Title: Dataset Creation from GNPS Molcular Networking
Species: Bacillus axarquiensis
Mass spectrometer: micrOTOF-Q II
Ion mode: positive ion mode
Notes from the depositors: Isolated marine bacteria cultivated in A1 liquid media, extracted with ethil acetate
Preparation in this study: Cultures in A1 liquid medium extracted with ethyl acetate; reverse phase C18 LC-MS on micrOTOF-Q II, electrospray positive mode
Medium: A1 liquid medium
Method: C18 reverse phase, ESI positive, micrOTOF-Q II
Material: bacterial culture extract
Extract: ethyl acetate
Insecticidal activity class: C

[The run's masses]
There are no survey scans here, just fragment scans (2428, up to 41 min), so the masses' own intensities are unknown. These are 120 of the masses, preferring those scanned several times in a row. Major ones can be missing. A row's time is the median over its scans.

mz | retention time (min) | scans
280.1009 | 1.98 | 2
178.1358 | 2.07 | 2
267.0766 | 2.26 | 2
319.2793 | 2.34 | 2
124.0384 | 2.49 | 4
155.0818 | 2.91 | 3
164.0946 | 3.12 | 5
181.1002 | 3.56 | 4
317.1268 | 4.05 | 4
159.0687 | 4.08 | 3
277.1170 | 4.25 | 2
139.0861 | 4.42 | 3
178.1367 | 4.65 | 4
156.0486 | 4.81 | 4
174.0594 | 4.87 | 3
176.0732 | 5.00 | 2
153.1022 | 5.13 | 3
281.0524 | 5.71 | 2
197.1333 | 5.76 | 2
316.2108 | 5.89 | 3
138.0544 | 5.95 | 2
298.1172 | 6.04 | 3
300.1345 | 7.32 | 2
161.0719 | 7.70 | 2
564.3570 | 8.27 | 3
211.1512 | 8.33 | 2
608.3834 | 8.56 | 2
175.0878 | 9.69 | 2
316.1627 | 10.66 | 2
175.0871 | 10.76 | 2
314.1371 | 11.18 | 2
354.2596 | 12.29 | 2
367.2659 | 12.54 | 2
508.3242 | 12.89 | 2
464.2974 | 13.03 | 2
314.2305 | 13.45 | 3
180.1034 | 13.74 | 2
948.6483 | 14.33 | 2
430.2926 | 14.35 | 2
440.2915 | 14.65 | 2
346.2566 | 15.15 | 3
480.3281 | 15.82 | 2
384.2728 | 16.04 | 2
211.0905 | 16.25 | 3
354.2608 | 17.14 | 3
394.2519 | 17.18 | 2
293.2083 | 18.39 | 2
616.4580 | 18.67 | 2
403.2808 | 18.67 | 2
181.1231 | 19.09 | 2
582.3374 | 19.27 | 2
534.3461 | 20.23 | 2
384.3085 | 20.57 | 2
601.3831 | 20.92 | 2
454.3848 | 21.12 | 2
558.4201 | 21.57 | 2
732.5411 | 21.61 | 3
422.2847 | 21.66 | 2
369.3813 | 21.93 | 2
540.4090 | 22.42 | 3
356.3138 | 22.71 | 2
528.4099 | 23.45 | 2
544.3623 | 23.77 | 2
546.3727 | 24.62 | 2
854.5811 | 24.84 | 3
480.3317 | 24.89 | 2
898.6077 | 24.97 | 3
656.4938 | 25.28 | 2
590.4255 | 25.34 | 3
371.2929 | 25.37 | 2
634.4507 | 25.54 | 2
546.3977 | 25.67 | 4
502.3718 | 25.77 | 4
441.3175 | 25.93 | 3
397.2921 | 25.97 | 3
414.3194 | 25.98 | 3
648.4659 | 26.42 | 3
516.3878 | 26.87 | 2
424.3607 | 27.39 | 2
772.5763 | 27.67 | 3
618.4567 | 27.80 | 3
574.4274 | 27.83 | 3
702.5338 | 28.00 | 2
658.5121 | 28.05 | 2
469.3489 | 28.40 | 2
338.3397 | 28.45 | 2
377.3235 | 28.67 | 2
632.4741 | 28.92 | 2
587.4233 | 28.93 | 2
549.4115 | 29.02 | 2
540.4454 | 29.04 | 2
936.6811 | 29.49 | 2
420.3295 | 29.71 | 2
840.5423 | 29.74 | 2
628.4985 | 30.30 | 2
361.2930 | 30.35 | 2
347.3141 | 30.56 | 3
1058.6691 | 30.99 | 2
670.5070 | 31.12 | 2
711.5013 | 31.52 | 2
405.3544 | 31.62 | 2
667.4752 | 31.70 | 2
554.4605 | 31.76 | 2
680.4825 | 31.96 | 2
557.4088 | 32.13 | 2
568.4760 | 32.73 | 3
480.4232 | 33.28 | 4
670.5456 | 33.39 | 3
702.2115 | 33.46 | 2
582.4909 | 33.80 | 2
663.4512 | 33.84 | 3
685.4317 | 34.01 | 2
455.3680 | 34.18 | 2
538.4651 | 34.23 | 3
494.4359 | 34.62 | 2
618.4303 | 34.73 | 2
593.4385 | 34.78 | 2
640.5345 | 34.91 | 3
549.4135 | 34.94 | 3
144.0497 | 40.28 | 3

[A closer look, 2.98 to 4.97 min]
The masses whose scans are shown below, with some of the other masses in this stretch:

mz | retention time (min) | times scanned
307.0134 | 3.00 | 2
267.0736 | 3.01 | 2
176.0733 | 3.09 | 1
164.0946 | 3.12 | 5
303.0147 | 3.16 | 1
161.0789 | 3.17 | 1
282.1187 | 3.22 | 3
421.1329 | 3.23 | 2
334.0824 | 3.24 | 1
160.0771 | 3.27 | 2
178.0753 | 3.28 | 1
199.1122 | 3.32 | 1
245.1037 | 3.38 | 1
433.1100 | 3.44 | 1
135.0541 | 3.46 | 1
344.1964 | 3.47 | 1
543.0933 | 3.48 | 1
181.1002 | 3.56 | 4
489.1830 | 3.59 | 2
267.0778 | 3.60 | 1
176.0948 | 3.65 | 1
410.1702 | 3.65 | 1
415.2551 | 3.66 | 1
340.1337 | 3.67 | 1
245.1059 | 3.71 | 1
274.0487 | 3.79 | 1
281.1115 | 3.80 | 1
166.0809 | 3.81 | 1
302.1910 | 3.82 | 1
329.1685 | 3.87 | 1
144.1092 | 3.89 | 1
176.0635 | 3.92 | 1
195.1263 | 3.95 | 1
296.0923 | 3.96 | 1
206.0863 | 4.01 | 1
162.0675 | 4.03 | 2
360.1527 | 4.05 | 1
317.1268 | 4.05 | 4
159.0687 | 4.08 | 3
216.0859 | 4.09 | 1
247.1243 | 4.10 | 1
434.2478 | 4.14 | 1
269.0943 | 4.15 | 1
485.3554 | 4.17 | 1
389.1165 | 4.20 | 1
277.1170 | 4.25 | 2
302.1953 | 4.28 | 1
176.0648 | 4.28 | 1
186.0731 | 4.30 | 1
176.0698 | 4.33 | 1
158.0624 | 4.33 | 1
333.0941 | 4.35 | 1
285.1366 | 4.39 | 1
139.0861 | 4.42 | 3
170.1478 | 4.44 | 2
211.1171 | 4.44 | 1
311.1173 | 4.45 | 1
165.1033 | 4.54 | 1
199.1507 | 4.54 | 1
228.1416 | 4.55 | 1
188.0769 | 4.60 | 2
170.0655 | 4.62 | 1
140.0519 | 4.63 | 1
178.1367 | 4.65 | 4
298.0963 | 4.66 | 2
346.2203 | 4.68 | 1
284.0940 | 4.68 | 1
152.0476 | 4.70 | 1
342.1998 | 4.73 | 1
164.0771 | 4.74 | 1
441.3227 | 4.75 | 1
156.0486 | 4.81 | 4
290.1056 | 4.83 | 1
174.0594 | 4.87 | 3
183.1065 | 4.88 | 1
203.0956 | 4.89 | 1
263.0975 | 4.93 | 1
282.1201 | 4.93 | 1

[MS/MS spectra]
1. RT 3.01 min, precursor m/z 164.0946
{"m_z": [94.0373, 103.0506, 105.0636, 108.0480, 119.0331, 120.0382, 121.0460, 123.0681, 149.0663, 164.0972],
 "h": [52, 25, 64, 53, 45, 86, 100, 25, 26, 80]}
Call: No confident formula. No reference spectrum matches.

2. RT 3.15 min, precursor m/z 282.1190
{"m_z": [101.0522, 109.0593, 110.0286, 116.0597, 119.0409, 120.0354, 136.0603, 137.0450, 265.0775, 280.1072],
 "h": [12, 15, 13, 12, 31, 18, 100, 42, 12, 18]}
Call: Ion formula probably C11H16N5O4+. (p = 0.69).
Peak assignments:
  109.0593 C2H9N2O3+
  137.0450 C5H5N4O+

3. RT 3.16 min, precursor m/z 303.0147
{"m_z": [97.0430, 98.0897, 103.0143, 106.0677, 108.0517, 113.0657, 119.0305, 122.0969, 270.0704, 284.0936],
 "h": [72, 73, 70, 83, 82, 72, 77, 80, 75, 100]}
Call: No confident formula. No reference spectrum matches.

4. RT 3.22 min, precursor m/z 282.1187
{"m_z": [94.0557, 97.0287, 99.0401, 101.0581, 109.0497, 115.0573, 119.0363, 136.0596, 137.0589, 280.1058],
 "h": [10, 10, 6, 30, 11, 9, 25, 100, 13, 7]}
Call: C11H16N5O4+; most likely C11H15N5O4 as [M+H]+. No structure assigned. (p = 0.87).
Peak assignments:
  97.0287 C5H5O2+
  101.0581 C5H9O2+
  137.0589 C8H9O2+

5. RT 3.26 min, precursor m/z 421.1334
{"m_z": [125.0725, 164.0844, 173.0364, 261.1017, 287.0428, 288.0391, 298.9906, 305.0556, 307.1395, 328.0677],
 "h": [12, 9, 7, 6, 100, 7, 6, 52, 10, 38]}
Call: Reads as metal adduct ion. (p = 0.61)

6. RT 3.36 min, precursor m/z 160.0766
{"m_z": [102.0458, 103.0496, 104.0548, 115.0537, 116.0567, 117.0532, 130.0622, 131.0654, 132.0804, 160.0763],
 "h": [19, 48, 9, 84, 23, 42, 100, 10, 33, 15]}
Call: Ion formula probably C10H10NO+. A better scan would help confirm this.

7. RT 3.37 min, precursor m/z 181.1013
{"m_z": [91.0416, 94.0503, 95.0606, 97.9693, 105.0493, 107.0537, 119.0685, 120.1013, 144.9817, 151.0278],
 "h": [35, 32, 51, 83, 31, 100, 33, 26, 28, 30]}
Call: Small ions: 120.1013 C5H14NO2+. No confident formula. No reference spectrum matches.

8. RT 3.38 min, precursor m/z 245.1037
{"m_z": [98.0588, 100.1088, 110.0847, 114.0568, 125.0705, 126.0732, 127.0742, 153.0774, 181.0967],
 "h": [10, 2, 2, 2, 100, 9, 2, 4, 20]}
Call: Tentative formulas, best first: C11H18ClN2O2+ 0.15. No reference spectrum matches.

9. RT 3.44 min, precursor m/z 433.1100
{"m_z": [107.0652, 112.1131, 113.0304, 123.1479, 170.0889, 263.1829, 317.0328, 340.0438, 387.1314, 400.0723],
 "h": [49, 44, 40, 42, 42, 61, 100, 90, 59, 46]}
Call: Small ions: 112.1131 C7H14N+. No confident formula. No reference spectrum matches.

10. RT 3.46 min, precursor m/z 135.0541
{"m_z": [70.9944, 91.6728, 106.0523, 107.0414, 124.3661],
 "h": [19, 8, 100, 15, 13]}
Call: Ion formula probably C7H7N2O+. (p = 0.70).
Structure candidates for C7H6N2O [M+H]+, most likely first:
  pyrimido[2,1-c][1,4]oxazine, C1=CN2C=COC=C2N=C1 0.15
  2H-pyrrolo[1,2-a]pyrimidin-6-one, O=C1C=CC2=NCC=CN12 0.03
  pyrrolo[1,2-a]imidazole-1-carbaldehyde, O=Cn1ccn2cccc12 0.03
  none of these 0.79

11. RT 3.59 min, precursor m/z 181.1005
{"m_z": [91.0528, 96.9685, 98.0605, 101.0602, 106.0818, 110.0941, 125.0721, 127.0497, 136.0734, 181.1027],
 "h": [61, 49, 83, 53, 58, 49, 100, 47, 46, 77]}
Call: The ion at 91.0528 would be the monomer if this is a proton-bound dimer. No confident formula. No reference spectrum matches.

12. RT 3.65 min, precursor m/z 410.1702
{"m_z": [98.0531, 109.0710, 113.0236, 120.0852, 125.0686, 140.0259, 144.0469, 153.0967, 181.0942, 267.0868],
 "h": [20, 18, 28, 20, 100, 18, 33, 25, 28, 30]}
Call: Small ions: 113.0236 C5H5O3+. No confident formula. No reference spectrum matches.

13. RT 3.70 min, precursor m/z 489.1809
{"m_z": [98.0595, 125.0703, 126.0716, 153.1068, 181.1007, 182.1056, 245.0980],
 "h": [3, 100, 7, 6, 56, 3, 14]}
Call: Ion formula probably C20H33N4O6S2+. (p = 0.81).
Peak assignments:
  125.0703 C6H9N2O+

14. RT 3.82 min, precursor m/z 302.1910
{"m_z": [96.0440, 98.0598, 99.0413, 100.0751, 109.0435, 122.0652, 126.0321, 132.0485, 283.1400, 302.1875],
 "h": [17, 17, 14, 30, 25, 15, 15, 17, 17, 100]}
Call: No confident formula. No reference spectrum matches.

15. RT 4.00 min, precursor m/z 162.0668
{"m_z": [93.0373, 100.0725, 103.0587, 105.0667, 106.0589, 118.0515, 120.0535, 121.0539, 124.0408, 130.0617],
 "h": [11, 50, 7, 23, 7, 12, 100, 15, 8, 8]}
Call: C8H8N3O+; most likely C8H7N3O as [M+H]+. No structure assigned. A better scan would help confirm this. (p = 0.86).
Peak assignments:
  120.0535 C6H6N3+ (C2H2O lost)
Structure candidates for C8H7N3O [M+H]+, most likely first:
  4-Acetylimidazo[4,5-c]pyridine, CC(=O)c1nccc2nc[nH]c12 0.11
  1-(7H-pyrrolo[2,3-d]pyrimidin-2-yl)ethanone, CC(=O)c1ncc2cc[nH]c2n1 0.05
  none of these 0.84

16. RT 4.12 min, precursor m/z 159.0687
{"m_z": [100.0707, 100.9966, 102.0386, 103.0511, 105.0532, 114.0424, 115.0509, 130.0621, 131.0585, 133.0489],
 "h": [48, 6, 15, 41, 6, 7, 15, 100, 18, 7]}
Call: No confident formula. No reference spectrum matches.

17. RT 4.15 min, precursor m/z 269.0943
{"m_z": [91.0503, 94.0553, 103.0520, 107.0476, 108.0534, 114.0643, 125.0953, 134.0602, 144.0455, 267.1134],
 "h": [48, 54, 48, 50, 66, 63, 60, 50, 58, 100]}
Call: Ion formula probably C12H17N2O3S+. (p = 0.55).
Peak assignments:
  91.0503 C2H7N2O2+
  103.0520 C8H7+
  107.0476 C7H7O+
  125.0953 C8H13O+
  134.0602 C8H8NO+
Structure candidates for C12H16N2O3S [M+H]+, most likely first:
  tolpyrramide, Cc1ccc(S(=O)(=O)NC(=O)N2CCCC2)cc1 0.46
  none of these 0.54

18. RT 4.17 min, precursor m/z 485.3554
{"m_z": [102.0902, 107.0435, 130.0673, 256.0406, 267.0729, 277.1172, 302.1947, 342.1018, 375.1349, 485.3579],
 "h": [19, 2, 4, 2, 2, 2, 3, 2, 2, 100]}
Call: No confident formula. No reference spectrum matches.

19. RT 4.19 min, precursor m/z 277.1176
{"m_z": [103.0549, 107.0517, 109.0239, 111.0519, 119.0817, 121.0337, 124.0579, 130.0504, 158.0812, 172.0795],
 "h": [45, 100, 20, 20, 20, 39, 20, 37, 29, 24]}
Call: Composition C14H17N2O4+; not identified further. A better scan would help confirm this. Some main peaks are unassigned, so the spectrum may be mixed.

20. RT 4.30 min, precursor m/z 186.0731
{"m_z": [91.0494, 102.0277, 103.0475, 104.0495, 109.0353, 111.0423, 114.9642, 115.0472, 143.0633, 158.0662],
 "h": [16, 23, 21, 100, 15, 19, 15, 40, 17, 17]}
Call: Neutral losses: C2H5NO2 to 111.0423. No confident formula. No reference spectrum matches.

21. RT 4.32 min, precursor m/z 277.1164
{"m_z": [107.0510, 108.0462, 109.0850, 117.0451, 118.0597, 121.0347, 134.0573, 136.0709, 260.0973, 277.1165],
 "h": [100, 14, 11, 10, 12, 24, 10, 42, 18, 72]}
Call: C14H17N2O4+; most likely C14H16N2O4 as [M+H]+. No structure assigned. Some main peaks are unassigned, so the spectrum may be mixed.

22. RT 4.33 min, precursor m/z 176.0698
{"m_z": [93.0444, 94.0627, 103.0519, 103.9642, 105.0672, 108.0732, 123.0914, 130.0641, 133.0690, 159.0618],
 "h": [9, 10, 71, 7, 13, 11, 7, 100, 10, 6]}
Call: C10H10NO2+; most likely C10H9NO2 as [M+H]+. No structure assigned. Some main peaks are unassigned, so the spectrum may be mixed.

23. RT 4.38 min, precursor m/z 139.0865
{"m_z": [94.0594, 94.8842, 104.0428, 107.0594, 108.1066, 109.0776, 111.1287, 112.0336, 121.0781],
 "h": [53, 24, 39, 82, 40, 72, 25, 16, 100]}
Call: Composition C7H11N2O+; not identified further. A better scan would help confirm this.

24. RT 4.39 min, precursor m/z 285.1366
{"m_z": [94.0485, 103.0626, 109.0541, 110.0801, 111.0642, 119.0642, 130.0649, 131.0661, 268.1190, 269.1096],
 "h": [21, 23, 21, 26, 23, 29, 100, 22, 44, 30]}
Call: Ion formula probably C15H17N4O2+. A better scan would help confirm this.

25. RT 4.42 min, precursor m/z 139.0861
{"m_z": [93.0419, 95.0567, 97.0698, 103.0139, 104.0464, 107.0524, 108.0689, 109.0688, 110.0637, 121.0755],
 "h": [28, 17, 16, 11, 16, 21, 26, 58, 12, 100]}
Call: C7H11N2O+; most likely C7H10N2O as [M+H]+. No structure assigned. Some main peaks are unassigned, so the spectrum may be mixed.

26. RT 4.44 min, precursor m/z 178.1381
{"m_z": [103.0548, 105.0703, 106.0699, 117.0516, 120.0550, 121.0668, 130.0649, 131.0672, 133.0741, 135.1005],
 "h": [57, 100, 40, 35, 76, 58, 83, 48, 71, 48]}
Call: No confident formula. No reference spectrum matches.

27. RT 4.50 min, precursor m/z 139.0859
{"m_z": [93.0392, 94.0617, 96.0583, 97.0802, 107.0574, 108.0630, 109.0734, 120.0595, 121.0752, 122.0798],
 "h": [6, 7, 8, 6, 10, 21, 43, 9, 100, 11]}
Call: C7H11N2O+; most likely C7H10N2O as [M+H]+. No structure assigned. A better scan would help confirm this. (p = 0.92).
Peak assignments:
  121.0752 C7H9N2+ (H2O lost)
Structure candidates for C7H10N2O [M+H]+, most likely first:
  2-(3-methylpyrazin-2-yl)ethanol, Cc1nccnc1CCO 0.14
  none of these 0.86

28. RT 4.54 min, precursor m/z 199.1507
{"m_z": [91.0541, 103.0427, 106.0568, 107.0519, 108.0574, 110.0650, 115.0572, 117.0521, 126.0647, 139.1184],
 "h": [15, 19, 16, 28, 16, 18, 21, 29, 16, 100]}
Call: No confident formula. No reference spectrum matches.

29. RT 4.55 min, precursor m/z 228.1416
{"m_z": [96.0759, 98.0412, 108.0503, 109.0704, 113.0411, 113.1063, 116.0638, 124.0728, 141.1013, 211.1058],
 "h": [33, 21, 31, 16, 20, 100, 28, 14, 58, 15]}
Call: Ion formula probably C9H18N5O2+. This spectrum alone may not be enough to confirm it. (p = 0.66).
Peak assignments:
  113.1063 C6H13N2+
  141.1013 C7H13N2O+ (C2H5N3O lost)
Structure candidates for C9H17N5O2 [M+H]+, most likely first:
  CC1NC(=O)C(CCCNC(=N)N)NC1=O (in silico) 0.10
  none of these 0.90

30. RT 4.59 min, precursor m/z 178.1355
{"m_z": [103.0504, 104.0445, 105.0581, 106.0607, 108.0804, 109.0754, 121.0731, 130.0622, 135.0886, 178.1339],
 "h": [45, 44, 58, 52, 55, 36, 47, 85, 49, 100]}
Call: No confident formula. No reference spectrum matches.

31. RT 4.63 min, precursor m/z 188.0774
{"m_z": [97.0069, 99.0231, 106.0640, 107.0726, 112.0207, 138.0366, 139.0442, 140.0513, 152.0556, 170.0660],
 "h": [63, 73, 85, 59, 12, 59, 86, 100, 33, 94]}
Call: Neutral losses: H2O to 170.0660, 2 H2O to 152.0556. No confident formula. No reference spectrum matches.

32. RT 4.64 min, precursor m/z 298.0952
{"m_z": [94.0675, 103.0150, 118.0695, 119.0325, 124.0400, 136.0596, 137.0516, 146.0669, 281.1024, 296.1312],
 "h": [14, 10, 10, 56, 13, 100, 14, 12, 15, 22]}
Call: C11H16N5O3S+; most likely C11H15N5O3S as [M+H]+. No structure assigned. A better scan would help confirm this. (p = 0.81).
Peak assignments:
  103.0150 C2H3N2O3+
  118.0695 C5H12NS+
  124.0400 C6H6NO2+
  136.0596 C5H6N5+
Structure candidates for C11H15N5O3S [M+H]+, most likely first:
  5'-methylthioadenosine, CSCC1OC(n2cnc3c(N)ncnc32)C(O)C1O 0.29
  none of these 0.71

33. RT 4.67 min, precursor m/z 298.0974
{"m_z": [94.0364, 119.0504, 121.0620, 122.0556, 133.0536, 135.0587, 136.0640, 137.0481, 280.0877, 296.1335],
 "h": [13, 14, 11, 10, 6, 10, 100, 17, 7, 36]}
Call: [M+H]+ of C11H15N5O3S; a weak lead is 5'-methylthioadenosine, CSCC1OC(n2cnc3c(N)ncnc32)C(O)C1O or something close to it. (p = 0.69).
Peak assignments:
  135.0587 C4H11N2OS+
  280.0877 C11H14N5O2S+ (H2O lost)
Structure candidates for C11H15N5O3S [M+H]+, most likely first:
  5'-methylthioadenosine, CSCC1OC(n2cnc3c(N)ncnc32)C(O)C1O 0.25
  CSC1C(CO)OC(n2cnc3c(N)ncnc32)C1O 0.08
  COC1C(S)C(CO)OC1n1cnc2c(N)ncnc21 0.07
  CSC1C(O)C(CO)OC1n1cnc2c(N)ncnc21 0.04
  2-(6-aminopurin-9-yl)-5-(2-sulfanylethyl)oxolane-3,4-diol, Nc1ncnc2c1ncn2C1OC(CCS)C(O)C1O 0.04
  none of these 0.52

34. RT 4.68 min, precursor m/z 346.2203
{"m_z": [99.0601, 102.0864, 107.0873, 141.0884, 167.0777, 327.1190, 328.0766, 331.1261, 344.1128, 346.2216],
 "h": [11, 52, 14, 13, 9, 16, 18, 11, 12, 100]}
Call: No confident formula. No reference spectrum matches.

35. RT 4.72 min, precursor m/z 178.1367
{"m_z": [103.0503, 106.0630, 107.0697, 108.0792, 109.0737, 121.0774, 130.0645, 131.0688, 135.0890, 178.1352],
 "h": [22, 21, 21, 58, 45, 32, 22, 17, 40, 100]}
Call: No confident formula. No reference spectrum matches.

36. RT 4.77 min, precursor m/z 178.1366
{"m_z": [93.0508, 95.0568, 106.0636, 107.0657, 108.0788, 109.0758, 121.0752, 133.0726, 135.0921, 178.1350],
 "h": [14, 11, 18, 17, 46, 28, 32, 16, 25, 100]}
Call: No confident formula. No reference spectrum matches.

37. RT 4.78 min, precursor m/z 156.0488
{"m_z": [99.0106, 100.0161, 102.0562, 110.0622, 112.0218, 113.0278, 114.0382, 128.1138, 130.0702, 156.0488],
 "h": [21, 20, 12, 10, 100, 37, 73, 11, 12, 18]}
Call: Neutral losses: C2H2O to 114.0382. No confident formula. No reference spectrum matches.

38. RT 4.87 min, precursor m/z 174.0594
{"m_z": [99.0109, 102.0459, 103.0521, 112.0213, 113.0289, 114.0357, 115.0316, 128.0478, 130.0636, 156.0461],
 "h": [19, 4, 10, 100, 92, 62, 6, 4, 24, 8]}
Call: Tentative formulas, best first: C7H12NO2S+ 0.48. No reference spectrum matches.

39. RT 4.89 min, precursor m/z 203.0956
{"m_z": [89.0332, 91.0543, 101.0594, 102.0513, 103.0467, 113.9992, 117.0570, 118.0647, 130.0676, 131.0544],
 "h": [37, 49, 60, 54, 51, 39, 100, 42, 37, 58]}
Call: The ion at 102.0513 would be the monomer if this is a proton-bound dimer. No confident formula. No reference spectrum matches.

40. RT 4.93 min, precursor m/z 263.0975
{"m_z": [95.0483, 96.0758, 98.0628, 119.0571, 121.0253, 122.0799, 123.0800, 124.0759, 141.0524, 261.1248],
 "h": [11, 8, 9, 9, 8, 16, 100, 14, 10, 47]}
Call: Neutral losses: C2H8NO4P to 122.0799. Small ions: 122.0799 C4H12NO3+. No confident formula. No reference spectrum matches.

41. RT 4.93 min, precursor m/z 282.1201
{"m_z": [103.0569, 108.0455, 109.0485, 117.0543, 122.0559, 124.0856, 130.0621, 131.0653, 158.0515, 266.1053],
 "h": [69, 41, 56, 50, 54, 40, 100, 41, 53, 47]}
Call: Ion formula probably C16H16N3O2+. A better scan would help confirm this.

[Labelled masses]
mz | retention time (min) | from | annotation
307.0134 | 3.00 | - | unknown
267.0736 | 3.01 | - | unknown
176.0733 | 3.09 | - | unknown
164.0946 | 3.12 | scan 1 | unknown
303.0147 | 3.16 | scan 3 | unknown
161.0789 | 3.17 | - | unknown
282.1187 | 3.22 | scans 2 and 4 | probably C11H15N5O4 [M+H]+
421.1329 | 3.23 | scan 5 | probably a metal adduct ion
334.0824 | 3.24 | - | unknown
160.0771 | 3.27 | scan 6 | tentatively C10H10NO+
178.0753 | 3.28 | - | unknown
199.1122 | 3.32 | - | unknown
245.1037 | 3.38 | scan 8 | unknown
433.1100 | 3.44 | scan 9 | unknown
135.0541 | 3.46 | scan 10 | tentatively C7H7N2O+
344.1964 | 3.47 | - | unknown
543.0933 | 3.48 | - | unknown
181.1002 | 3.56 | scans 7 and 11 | unknown
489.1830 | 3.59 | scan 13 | tentatively C20H33N4O6S2+
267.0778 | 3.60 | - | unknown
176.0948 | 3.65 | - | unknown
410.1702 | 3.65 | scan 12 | unknown
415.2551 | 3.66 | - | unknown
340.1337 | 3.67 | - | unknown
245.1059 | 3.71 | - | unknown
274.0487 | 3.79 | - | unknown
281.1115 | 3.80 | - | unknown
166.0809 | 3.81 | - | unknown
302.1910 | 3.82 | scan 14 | unknown
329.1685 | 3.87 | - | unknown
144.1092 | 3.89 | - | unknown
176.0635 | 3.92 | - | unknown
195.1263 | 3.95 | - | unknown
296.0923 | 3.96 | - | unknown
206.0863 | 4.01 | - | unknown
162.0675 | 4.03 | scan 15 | probably C8H7N3O [M+H]+
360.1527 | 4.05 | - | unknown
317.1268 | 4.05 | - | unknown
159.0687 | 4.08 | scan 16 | unknown
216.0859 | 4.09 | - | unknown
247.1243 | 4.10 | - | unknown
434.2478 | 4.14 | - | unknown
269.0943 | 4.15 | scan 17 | tentatively C12H17N2O3S+
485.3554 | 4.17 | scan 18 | unknown
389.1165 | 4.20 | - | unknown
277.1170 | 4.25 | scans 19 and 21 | probably C14H16N2O4 [M+H]+ (the spectrum may be mixed)
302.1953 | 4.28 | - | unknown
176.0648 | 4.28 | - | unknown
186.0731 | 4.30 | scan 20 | unknown
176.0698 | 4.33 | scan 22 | probably C10H9NO2 [M+H]+ (the spectrum may be mixed)
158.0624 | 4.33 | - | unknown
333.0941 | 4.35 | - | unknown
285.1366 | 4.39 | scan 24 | tentatively C15H17N4O2+
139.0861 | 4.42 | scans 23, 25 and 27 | probably C7H10N2O [M+H]+ (the spectrum may be mixed)
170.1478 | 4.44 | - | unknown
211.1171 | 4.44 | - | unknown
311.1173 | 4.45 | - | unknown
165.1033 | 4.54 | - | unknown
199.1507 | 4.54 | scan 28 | unknown
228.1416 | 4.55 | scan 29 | tentatively C9H18N5O2+
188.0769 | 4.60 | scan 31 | unknown
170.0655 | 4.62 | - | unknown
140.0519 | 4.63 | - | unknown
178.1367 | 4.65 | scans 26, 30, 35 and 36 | unknown
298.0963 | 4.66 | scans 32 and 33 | tentatively 5'-methylthioadenosine or an isomer, C11H15N5O3S [M+H]+
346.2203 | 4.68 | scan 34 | unknown
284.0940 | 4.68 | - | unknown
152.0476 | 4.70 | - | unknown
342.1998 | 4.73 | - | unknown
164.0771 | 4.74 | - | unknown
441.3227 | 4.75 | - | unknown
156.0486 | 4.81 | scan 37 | unknown
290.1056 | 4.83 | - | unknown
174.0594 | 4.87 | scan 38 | unknown
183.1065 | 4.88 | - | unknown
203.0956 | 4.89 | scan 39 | unknown
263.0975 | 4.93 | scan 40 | unknown
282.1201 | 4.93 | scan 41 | tentatively C16H16N3O2+